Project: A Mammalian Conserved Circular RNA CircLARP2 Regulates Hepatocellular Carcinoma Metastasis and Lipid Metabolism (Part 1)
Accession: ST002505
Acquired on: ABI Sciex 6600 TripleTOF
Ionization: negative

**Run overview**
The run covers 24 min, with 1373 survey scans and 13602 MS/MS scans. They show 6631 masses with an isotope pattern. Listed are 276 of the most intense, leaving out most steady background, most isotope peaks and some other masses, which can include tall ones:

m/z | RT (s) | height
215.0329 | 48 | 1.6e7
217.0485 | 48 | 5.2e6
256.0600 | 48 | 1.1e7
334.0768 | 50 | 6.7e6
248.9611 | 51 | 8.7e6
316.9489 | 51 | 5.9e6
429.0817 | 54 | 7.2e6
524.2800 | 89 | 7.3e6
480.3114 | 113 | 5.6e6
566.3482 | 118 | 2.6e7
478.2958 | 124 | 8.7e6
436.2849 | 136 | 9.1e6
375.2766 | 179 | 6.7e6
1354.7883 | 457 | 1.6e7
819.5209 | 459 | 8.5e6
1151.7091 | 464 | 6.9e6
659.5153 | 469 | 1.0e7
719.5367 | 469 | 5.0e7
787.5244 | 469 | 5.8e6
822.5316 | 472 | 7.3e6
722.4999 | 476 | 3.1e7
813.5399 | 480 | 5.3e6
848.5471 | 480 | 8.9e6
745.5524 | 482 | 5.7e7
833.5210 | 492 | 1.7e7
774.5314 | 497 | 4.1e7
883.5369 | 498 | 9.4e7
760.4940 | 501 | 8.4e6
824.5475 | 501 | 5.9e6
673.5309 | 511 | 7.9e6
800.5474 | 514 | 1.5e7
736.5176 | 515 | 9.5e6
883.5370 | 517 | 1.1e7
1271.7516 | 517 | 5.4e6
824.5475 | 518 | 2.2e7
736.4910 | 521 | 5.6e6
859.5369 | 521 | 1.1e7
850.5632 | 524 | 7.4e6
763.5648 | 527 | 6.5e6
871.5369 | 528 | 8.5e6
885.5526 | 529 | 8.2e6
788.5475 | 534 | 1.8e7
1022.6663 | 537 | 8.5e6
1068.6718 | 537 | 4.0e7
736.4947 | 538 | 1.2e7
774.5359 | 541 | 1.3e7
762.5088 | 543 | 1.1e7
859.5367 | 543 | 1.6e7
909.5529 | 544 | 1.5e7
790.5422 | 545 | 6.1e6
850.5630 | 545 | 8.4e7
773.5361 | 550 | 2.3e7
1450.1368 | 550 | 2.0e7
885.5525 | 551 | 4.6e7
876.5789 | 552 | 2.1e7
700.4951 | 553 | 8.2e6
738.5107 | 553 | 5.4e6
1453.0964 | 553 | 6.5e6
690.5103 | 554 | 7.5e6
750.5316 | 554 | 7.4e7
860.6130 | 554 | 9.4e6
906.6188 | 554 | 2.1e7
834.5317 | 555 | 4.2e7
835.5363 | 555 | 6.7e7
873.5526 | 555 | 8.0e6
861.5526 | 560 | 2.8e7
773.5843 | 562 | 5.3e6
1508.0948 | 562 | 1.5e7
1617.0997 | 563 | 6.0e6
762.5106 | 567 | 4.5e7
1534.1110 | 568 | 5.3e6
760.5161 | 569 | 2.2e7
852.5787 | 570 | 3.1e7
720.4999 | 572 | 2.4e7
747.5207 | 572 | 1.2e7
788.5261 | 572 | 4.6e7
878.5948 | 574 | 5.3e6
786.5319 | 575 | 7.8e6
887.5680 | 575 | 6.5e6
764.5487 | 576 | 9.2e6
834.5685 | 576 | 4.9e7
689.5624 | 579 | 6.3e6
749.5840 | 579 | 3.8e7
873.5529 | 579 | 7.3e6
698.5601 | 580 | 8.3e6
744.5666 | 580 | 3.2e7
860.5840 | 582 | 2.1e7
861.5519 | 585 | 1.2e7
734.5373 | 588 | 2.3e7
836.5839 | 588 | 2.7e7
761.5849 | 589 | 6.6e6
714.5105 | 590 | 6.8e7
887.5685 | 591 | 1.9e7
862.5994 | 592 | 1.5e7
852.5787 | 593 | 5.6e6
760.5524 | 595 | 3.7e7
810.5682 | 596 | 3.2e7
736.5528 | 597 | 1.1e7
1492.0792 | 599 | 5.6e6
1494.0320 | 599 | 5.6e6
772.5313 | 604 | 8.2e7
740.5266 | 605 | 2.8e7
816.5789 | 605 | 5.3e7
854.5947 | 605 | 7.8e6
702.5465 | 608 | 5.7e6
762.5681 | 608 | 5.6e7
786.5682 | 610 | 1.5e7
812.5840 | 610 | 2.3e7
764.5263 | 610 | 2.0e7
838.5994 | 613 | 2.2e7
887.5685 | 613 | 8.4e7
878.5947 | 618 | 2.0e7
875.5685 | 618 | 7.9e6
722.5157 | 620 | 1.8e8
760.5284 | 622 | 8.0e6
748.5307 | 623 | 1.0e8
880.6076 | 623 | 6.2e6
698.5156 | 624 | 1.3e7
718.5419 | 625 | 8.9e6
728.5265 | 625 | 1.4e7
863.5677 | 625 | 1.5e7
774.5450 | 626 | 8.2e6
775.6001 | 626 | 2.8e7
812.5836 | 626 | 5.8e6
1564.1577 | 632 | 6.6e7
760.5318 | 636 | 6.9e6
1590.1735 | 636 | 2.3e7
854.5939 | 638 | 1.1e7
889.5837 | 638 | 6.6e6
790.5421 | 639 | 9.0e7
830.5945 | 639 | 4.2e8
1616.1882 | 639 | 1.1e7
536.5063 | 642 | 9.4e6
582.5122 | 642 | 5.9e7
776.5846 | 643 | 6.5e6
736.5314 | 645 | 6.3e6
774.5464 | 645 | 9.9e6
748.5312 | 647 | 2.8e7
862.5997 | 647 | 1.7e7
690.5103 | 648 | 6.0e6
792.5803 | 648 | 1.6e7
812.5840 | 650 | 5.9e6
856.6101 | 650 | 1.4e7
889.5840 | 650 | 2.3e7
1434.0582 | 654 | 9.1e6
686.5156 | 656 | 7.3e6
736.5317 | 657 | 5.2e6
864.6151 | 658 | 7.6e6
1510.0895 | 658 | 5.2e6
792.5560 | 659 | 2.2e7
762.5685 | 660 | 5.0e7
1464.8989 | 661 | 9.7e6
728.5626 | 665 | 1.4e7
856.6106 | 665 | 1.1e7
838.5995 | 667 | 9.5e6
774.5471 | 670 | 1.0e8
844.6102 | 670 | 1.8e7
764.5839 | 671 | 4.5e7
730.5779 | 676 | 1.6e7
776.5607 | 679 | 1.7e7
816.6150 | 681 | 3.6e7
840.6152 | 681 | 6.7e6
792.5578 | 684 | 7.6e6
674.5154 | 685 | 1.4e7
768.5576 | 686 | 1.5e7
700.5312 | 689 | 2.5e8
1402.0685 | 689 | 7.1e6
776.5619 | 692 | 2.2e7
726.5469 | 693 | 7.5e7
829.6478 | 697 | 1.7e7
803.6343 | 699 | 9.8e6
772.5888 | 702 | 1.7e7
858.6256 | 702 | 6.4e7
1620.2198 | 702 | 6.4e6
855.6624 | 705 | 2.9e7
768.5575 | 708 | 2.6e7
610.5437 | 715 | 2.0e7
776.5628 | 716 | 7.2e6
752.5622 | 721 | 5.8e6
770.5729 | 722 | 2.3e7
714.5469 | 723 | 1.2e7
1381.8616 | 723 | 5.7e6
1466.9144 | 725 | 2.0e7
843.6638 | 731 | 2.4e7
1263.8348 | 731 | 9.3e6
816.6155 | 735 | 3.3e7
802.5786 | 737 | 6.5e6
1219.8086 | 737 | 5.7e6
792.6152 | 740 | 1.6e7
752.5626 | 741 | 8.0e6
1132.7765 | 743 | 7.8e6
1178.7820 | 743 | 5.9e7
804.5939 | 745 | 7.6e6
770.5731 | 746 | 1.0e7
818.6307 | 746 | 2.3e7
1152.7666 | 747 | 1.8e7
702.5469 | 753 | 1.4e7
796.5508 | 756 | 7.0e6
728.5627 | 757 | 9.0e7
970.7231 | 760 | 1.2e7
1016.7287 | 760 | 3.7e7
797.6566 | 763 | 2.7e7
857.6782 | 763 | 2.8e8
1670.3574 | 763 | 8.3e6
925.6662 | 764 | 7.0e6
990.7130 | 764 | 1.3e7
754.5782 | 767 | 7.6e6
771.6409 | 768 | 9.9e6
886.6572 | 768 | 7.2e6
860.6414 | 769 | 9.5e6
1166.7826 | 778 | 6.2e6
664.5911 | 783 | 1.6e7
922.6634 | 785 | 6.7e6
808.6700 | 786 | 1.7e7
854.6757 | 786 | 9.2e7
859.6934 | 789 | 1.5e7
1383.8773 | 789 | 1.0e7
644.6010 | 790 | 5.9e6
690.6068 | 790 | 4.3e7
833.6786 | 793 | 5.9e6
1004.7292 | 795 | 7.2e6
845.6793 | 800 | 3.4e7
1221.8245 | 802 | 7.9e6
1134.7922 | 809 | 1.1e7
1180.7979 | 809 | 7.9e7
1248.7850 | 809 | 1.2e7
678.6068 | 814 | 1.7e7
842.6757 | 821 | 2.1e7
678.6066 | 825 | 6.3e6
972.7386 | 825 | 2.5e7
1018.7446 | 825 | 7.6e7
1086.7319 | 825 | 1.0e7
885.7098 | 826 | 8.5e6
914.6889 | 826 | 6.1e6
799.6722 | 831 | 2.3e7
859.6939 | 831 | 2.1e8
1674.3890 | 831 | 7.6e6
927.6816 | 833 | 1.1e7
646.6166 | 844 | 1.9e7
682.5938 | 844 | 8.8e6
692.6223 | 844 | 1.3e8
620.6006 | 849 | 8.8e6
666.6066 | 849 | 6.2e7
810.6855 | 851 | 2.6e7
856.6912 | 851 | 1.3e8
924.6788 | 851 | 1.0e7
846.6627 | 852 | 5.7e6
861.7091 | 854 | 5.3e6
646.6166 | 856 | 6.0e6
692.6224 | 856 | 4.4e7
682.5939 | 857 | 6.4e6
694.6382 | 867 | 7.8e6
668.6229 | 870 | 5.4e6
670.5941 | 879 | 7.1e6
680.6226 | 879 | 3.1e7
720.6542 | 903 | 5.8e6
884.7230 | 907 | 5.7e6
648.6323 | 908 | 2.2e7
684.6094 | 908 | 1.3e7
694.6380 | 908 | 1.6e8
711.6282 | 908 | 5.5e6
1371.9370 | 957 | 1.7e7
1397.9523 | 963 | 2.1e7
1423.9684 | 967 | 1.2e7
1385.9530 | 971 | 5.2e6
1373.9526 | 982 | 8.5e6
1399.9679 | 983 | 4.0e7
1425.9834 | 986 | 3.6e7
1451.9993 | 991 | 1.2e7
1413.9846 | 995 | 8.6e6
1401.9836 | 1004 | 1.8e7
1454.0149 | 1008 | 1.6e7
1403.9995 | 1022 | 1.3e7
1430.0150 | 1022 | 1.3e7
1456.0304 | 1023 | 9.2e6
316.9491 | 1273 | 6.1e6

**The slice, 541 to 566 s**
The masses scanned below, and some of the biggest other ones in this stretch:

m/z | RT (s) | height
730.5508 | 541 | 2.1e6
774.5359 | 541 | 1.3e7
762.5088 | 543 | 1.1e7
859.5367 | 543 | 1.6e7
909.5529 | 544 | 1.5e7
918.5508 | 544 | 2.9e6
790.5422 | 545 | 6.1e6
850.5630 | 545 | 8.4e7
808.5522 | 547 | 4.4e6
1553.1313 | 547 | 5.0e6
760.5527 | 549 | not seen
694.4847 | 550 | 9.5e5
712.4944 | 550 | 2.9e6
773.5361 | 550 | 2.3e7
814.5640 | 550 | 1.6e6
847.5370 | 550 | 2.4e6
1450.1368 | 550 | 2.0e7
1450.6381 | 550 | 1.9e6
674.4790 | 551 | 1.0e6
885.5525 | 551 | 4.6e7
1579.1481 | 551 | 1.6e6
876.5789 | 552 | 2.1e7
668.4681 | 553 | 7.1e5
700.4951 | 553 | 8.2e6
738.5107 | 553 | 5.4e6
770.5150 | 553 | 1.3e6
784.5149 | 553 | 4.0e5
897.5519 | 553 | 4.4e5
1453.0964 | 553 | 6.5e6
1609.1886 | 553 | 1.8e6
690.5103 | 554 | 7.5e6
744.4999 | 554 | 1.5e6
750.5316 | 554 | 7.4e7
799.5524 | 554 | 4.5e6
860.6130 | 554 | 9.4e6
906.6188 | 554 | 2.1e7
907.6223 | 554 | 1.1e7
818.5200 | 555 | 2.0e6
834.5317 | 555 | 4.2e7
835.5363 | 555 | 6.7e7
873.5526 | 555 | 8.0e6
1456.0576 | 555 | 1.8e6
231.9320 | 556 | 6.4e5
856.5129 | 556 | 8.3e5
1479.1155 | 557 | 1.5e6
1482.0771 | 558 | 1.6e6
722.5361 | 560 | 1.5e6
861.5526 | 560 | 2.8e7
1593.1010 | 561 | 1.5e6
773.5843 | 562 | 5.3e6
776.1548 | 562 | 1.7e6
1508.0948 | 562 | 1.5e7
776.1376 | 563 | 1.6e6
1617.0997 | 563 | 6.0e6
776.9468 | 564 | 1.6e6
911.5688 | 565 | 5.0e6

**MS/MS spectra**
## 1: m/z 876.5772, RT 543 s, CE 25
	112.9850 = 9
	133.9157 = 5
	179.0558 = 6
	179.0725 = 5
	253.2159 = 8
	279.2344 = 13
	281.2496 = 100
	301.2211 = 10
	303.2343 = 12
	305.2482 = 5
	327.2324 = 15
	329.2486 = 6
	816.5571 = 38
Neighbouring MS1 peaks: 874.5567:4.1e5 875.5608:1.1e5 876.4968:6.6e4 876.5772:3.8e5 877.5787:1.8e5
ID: Level 3: PC 40:7 | C48H82NO8P | [M+HCOO]-.
Peak formulas, by exact mass:
  816.5571 = C47H79NO8P- loss of C2H4O2
  329.2486 = C22H33O2-
  327.2324 = C15H36O5P-
  303.2343 = C20H31O2-
  281.2496 = C18H33O2-
  279.2344 = C18H31O2-
  179.0725 = C10H11O3-
  179.0558 = C6H11O6-

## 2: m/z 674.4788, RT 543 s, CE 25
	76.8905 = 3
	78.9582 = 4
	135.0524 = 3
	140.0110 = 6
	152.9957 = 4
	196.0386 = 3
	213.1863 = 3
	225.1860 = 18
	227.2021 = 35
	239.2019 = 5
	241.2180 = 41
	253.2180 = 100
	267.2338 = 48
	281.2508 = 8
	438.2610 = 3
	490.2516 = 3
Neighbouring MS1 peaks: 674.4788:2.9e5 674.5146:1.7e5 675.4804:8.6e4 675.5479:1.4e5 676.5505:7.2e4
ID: Lipid: PE 31:1 (C36H70NO8P, [M-H]-).
Peak formulas, by exact mass:
  267.2338 = C17H31O2-
  253.2180 = C16H29O2-
  241.2180 = C15H29O2-
  239.2019 = C15H27O2-
  227.2021 = C14H27O2-
  225.1860 = C14H25O2-
  152.9957 = C3H6O5P-

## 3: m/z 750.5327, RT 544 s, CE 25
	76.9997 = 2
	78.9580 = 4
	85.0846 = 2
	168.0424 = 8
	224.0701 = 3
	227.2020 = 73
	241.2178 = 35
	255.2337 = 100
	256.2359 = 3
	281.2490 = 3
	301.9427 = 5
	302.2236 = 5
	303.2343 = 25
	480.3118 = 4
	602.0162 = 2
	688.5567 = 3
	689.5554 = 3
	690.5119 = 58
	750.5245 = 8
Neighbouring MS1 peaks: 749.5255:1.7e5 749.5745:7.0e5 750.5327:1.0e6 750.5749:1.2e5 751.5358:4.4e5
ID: PC 30:0, C38H76NO8P, [M+HCOO]-; phosphatidylcholine by its class-specific fragments.
Peak formulas, by exact mass:
  750.5245 = precursor
  690.5119 = C37H73NO8P- loss of C2H4O2
  303.2343 = C20H31O2-
  255.2337 = C16H31O2-
  241.2178 = C15H29O2-
  227.2020 = C14H27O2-

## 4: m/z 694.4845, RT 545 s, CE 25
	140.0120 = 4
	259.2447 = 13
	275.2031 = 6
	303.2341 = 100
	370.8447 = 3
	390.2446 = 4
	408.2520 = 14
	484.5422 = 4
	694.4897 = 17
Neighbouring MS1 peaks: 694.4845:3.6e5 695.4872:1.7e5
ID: C39H69NO7P-; most likely C39H70NO7P as [M-H]-. No structure assigned. (p = 0.98). Class: Glycerophospholipids.
Peak formulas, by exact mass:
  694.4897 = precursor
  408.2520 = C19H39NO6P-
  303.2341 = C20H31O2-
  275.2031 = C18H27O2-
  259.2447 = C19H31-
  140.0120 = C2H7NO4P-

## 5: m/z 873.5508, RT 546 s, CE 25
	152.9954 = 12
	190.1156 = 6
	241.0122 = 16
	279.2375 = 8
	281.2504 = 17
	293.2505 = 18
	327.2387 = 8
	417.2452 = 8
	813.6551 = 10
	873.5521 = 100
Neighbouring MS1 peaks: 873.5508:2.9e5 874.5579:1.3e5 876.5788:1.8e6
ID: [M-H]- of PI 18:1_19:2, C46H83O13P (rule-based lipid annotation). Chain lengths come from the fragments; sn-positions and double-bond positions are open.
Peak formulas, by exact mass:
  873.5521 = precursor
  417.2452 = C28H33O3-
  281.2504 = C18H33O2-
  241.0122 = C6H10O8P-
  152.9954 = C3H6O5P-

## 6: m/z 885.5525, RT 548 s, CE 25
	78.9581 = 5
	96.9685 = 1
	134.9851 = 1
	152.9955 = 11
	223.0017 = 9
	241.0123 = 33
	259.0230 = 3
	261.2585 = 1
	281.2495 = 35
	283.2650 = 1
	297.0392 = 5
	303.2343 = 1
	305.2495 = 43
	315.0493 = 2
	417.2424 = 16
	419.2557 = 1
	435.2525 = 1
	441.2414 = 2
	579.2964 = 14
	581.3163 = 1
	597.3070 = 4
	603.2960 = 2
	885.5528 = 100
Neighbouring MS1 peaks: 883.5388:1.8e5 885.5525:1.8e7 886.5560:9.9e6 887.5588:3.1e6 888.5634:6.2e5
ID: [M-H]- of PI 18:1_20:3, C47H83O13P (rule-based lipid annotation). Double-bond positions are not determined.
Peak formulas, by exact mass:
  885.5528 = precursor
  603.2960 = C29H48O11P-
  597.3070 = C27H50O12P-
  579.2964 = C27H48O11P-
  417.2424 = C21H38O6P-
  315.0493 = C9H16O10P-
  305.2495 = C20H33O2-
  297.0392 = C9H14O9P-
  281.2495 = C18H33O2-
  259.0230 = C6H12O9P-
  241.0123 = C6H10O8P-
  223.0017 = C6H8O7P-
  152.9955 = C3H6O5P-

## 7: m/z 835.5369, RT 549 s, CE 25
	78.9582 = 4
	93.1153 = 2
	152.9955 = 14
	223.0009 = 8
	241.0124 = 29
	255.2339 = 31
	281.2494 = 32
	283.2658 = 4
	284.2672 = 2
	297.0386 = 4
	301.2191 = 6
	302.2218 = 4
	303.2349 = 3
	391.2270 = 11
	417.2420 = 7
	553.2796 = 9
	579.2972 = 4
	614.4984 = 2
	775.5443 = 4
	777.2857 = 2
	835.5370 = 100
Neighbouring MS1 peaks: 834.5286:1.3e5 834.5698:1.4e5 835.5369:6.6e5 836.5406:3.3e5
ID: Lipid: PI 16:0_18:1 (C43H81O13P, [M-H]-).
Peak formulas, by exact mass:
  835.5370 = precursor
  579.2972 = C27H48O11P-
  553.2796 = C25H46O11P-
  417.2420 = C21H38O6P-
  391.2270 = C19H36O6P-
  301.2191 = C20H29O2-
  297.0386 = C9H14O9P-
  283.2658 = C18H35O2-
  281.2494 = C18H33O2-
  255.2339 = C16H31O2-
  241.0124 = C6H10O8P-
  223.0009 = C6H8O7P-
  152.9955 = C3H6O5P-

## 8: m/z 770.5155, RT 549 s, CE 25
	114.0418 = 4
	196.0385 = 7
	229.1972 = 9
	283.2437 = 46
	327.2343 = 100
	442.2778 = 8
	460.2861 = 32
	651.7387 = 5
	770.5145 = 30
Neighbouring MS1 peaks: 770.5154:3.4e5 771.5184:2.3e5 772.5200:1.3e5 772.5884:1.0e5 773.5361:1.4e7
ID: C45H73NO7P-; most likely C45H74NO7P as [M-H]-. No structure assigned. (p = 0.97). Class: Glycerophospholipids.
Peak formulas, by exact mass:
  770.5145 = precursor
  460.2861 = C30H38NO3-
  327.2343 = C22H31O2-
  283.2437 = C21H31-
  229.1972 = C17H25-
  196.0385 = C5H11NO5P-

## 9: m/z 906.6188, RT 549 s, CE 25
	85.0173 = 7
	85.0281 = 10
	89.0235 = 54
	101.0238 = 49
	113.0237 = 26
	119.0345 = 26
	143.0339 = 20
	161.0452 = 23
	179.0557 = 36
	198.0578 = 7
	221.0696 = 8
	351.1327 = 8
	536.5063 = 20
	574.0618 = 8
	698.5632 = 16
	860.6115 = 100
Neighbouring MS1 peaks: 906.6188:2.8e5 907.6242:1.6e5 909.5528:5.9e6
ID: The ion is C47H88NO15-. (p = 0.97). Class: Sphingolipids.
Peak formulas, by exact mass:
  860.6115 = C46H86NO13- loss of CH2O2
  536.5063 = C34H66NO3-
  179.0557 = C6H11O6-
  161.0452 = C6H9O5-
  119.0345 = C4H7O4-
  101.0238 = C4H5O3-

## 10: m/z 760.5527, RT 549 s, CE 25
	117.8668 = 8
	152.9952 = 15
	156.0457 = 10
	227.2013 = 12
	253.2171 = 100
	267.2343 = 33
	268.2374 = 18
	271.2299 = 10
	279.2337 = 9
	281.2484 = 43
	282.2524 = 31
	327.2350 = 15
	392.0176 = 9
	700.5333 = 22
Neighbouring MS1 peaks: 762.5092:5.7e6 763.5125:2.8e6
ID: C41H79NO9P-; most likely C40H78NO7P as [M+HCOO]-. No structure assigned. (p = 0.91). Class: Glycerophospholipids.
Peak formulas, by exact mass:
  279.2337 = C18H31O2-
  267.2343 = C17H31O2-
  253.2171 = C16H29O2-
  227.2013 = C14H27O2-
  156.0457 = C10H6NO-

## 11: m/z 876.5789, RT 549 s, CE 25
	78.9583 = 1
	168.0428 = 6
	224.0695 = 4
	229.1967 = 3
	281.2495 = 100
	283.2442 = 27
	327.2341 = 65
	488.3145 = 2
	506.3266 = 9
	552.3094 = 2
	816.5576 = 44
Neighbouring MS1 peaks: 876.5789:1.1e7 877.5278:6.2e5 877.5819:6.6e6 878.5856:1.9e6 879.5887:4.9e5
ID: The fragments point to phosphatidylcholine: PC 18:1_22:6, C48H82NO8P, [M+HCOO]-.
Peak formulas, by exact mass:
  816.5576 = C47H79NO8P- loss of C2H4O2
  506.3266 = C25H49NO7P-
  327.2341 = C22H31O2-
  283.2442 = C21H31-
  281.2495 = C18H33O2-
  224.0695 = C7H15NO5P-
  168.0428 = C4H11NO4P-

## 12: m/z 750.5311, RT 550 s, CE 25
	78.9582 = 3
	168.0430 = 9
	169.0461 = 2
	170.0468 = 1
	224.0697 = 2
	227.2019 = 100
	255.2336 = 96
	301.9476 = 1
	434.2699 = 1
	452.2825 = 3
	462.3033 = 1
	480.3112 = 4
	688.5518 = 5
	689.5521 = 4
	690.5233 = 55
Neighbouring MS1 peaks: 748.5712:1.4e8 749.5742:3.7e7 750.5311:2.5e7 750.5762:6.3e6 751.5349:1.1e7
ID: The ion is C39H77NO10P-. (p = 1.00). Class: Glycerophospholipids.
Peak formulas, by exact mass:
  255.2336 = C16H31O2-
  227.2019 = C14H27O2-
  168.0430 = C4H11NO4P-

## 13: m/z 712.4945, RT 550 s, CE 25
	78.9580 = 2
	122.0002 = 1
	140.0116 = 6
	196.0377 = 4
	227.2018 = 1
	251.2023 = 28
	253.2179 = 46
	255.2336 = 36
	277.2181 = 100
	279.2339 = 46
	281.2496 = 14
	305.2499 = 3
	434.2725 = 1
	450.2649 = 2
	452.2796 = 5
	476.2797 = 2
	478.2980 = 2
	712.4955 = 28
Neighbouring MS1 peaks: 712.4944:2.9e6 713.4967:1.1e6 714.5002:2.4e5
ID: phosphatidylethanolamine; PE 34:3; C39H72NO8P; [M-H]-.
Peak formulas, by exact mass:
  712.4955 = precursor
  452.2796 = C21H43NO7P-
  281.2496 = C18H33O2-
  279.2339 = C18H31O2-
  277.2181 = C18H29O2-
  255.2336 = C16H31O2-
  253.2179 = C16H29O2-
  251.2023 = C16H27O2-
  196.0377 = C5H11NO5P-
  140.0116 = C2H7NO4P-

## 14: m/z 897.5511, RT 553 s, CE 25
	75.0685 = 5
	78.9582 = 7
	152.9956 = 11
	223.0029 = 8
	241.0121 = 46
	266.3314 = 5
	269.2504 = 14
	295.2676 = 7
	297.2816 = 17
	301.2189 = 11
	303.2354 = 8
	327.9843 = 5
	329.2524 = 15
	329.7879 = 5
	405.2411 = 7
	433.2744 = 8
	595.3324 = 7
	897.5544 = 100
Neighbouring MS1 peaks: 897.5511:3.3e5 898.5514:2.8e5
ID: [M-H]- of PI 19:0_20:5, C48H83O13P (rule-based lipid annotation). Chain lengths come from the fragments; sn-positions and double-bond positions are open.
Peak formulas, by exact mass:
  897.5544 = precursor
  433.2744 = C22H42O6P-
  405.2411 = C20H38O6P-
  327.9843 = C8H9O12P-•
  301.2189 = C20H29O2-
  297.2816 = C19H37O2-
  241.0121 = C6H10O8P-
  223.0029 = C6H8O7P-
  152.9956 = C3H6O5P-

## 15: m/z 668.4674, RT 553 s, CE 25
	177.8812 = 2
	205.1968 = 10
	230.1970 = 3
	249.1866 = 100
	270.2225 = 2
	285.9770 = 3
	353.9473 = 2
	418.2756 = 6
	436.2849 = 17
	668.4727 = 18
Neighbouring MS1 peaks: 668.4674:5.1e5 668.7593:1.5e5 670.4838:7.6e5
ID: C37H67NO7P-; most likely C37H68NO7P as [M-H]-. No structure assigned. (p = 0.99). Class: Glycerophospholipids.
Peak formulas, by exact mass:
  668.4727 = precursor
  436.2849 = C21H43NO6P-
  249.1866 = C16H25O2-
  205.1968 = C15H25-

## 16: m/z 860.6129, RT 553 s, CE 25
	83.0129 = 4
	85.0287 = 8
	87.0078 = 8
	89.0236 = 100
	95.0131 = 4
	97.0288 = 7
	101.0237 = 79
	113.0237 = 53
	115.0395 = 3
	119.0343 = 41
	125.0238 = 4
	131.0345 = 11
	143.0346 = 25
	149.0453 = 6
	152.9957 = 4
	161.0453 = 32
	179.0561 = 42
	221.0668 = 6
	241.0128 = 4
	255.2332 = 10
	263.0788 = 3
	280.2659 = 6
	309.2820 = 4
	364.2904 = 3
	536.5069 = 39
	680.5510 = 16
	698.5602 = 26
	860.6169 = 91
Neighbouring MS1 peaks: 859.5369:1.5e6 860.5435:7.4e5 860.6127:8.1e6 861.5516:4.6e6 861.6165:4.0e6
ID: Comes out with scan 9, whose fragments include this mass, so it may be a piece formed before the scan. From this scan alone: Best ion formula, uncertain: C46H86NO13-.

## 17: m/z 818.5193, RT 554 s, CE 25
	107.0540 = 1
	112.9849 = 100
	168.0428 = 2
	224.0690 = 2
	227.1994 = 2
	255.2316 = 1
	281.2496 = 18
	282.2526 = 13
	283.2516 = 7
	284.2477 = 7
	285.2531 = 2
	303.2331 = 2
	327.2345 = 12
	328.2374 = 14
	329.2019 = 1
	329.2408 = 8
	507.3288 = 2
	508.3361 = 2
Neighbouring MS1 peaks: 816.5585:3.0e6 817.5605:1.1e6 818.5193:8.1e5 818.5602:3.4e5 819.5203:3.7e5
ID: Comes out with scan 3, and the two masses fit one molecule, C38H76NO8P, as [M+HCOO]- there and [M+HCOO+HCOONa]- here. That would make the ion C40H78NNaO12P-.

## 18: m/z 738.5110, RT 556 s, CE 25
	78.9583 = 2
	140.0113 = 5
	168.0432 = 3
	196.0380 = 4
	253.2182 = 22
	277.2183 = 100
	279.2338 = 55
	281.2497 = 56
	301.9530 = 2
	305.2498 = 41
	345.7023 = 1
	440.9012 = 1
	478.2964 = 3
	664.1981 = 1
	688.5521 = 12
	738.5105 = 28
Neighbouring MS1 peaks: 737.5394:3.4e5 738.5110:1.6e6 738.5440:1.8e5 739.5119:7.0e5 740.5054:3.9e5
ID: [M-H]- of PE 36:4, C41H74NO8P (rule-based lipid annotation).
Peak formulas, by exact mass:
  738.5105 = precursor
  305.2498 = C20H33O2-
  281.2497 = C18H33O2-
  279.2338 = C18H31O2-
  277.2183 = C18H29O2-
  253.2182 = C16H29O2-
  196.0380 = C5H11NO5P-
  140.0113 = C2H7NO4P-

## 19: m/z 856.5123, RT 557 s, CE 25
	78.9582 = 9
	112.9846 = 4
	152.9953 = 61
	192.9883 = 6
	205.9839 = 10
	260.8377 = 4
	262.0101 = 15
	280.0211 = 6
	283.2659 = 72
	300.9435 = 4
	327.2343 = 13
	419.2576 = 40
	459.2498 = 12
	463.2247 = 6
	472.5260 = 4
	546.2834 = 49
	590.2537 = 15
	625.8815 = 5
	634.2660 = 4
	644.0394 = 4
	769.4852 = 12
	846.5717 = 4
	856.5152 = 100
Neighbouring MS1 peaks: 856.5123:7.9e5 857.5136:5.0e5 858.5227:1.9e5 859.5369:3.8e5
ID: Best ion formula, uncertain: C48H75NO10P-. (p = 0.51). Class: Glycerophospholipids.
Peak formulas, by exact mass:
  856.5152 = precursor
  769.4852 = C45H70O8P- loss of C3H5NO2
  590.2537 = C30H41NO9P-
  419.2576 = C21H40O6P-
  327.2343 = C22H31O2-
  283.2659 = C18H35O2-
  152.9953 = C3H6O5P-

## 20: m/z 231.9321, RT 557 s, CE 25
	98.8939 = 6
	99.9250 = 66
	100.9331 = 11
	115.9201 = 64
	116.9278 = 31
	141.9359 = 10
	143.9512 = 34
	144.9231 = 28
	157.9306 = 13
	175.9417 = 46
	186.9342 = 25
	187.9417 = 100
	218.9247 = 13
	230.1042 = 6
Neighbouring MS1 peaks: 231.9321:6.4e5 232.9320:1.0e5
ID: Likely inorganic or metal-containing ion. (p = 0.80)

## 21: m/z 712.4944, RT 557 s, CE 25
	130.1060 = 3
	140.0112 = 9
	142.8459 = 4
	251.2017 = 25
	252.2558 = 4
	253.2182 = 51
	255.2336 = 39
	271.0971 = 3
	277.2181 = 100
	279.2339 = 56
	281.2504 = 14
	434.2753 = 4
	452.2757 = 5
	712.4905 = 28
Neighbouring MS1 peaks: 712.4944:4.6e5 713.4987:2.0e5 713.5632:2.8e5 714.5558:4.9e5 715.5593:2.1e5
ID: [M-H]- of PE 34:3, C39H72NO8P (rule-based lipid annotation).
Peak formulas, by exact mass:
  712.4905 = precursor
  281.2504 = C18H33O2-
  279.2339 = C18H31O2-
  277.2181 = C18H29O2-
  255.2336 = C16H31O2-
  253.2182 = C16H29O2-
  251.2017 = C16H27O2-

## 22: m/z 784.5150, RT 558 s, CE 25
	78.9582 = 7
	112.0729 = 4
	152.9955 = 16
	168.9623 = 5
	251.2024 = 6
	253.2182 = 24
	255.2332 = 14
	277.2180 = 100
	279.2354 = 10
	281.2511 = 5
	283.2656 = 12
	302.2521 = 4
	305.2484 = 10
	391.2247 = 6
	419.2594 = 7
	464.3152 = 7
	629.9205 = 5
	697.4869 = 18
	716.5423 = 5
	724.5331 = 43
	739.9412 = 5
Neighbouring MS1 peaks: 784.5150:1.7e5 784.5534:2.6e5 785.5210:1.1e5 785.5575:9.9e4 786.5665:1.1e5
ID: Comes out with scan 18, and the two masses fit one molecule, C41H74NO8P, as [M-H]- there and [M+HCOO]- here. So this ion is probably C42H75NO10P-.
Peak formulas, by exact mass:
  464.3152 = C23H47NO6P-
  419.2594 = C28H35O3-
  283.2656 = C18H35O2-
  277.2180 = C18H29O2-
  255.2332 = C16H31O2-
  253.2182 = C16H29O2-
  251.2024 = C16H27O2-
  152.9955 = C3H6O5P-

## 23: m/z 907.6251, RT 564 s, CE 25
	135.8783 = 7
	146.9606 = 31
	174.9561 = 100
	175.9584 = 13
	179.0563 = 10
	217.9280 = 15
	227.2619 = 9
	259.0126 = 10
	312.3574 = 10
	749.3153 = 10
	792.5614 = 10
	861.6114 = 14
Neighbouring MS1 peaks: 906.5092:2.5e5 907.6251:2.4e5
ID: Best ion formula, uncertain: C47H88NO15-. What was isolated is the M+1 isotope of that ion.

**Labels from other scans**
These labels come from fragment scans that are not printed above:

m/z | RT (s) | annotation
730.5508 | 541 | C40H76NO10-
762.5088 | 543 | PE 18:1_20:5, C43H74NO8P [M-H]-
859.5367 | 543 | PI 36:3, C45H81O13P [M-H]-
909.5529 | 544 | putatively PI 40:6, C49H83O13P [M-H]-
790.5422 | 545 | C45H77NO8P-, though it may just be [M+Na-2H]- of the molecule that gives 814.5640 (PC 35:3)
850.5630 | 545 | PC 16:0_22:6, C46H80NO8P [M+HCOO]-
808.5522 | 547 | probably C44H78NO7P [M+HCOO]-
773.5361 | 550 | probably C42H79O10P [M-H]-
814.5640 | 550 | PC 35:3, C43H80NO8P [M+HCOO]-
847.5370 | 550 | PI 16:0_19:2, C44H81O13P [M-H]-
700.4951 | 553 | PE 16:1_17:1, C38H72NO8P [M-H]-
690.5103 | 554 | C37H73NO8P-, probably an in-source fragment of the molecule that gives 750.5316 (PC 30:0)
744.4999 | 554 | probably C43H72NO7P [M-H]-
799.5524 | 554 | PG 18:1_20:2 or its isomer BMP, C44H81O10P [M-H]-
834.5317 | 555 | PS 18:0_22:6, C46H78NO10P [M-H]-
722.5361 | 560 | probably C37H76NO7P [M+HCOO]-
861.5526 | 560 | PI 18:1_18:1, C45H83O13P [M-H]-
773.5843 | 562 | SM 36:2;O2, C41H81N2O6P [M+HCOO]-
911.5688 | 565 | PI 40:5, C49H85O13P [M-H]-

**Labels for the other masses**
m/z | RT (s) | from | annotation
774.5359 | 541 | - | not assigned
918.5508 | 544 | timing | probably [M+HCOO+HCOONa]- of the molecule that gives 850.5630 (PC 16:0_22:6)
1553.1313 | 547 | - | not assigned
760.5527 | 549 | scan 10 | probably C40H78NO7P [M+HCOO]- (not in the survey scan, so doubtful)
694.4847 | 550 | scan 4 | probably C39H70NO7P [M-H]-
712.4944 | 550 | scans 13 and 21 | PE 34:3, C39H72NO8P [M-H]-
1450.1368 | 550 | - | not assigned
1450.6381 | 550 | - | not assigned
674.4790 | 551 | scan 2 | PE 31:1, C36H70NO8P [M-H]-
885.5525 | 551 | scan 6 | PI 18:1_20:3, C47H83O13P [M-H]-
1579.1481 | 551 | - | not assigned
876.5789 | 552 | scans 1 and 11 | PC 40:7, C48H82NO8P [M+HCOO]-
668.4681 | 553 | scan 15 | probably C37H68NO7P [M-H]-
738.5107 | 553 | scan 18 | PE 36:4, C41H74NO8P [M-H]-
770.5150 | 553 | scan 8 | probably C45H74NO7P [M-H]-
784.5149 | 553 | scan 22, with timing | probably [M+HCOO]- of the molecule that gives 738.5107 (PE 36:4)
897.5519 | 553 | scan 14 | PI 19:0_20:5, C48H83O13P [M-H]-
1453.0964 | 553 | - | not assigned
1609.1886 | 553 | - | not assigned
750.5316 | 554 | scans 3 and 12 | PC 30:0, C38H76NO8P [M+HCOO]-
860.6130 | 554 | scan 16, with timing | C46H86NO13-, probably an in-source fragment of the molecule that gives 906.6188 (C47H88NO15-)
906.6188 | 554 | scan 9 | C47H88NO15-
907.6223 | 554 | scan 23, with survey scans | probably an isotope peak of 906.6188
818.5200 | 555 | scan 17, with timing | probably [M+HCOO+HCOONa]- of the molecule that gives 750.5316 (PC 30:0)
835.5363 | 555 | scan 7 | PI 16:0_18:1, C43H81O13P [M-H]-
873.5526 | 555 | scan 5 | PI 18:1_19:2, C46H83O13P [M-H]-
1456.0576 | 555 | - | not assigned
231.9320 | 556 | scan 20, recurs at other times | probably an inorganic or metal-containing ion (perhaps background, or a peak's tail)
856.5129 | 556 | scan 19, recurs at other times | tentatively C48H75NO10P- (perhaps background, or a peak's tail)
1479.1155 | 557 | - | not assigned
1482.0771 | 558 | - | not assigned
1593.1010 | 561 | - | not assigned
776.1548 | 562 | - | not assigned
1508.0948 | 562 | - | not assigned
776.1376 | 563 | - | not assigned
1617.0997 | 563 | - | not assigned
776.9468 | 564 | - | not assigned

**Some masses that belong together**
- At 545 s, 2 masses probably come from one molecule, PC 16:0_22:6 (C46H80NO8P): 850.5630 [M+HCOO]- and 918.5508 [M+HCOO+HCOONa]-.
- At 553 s, 2 masses probably come from one molecule, PE 36:4 (C41H74NO8P): 738.5107 [M-H]- and 784.5149 [M+HCOO]-.
- At 554 s, 3 masses probably come from one molecule, PC 30:0 (C38H76NO8P): 750.5316 [M+HCOO]-, 818.5200 [M+HCOO+HCOONa]- and 690.5103 fragment.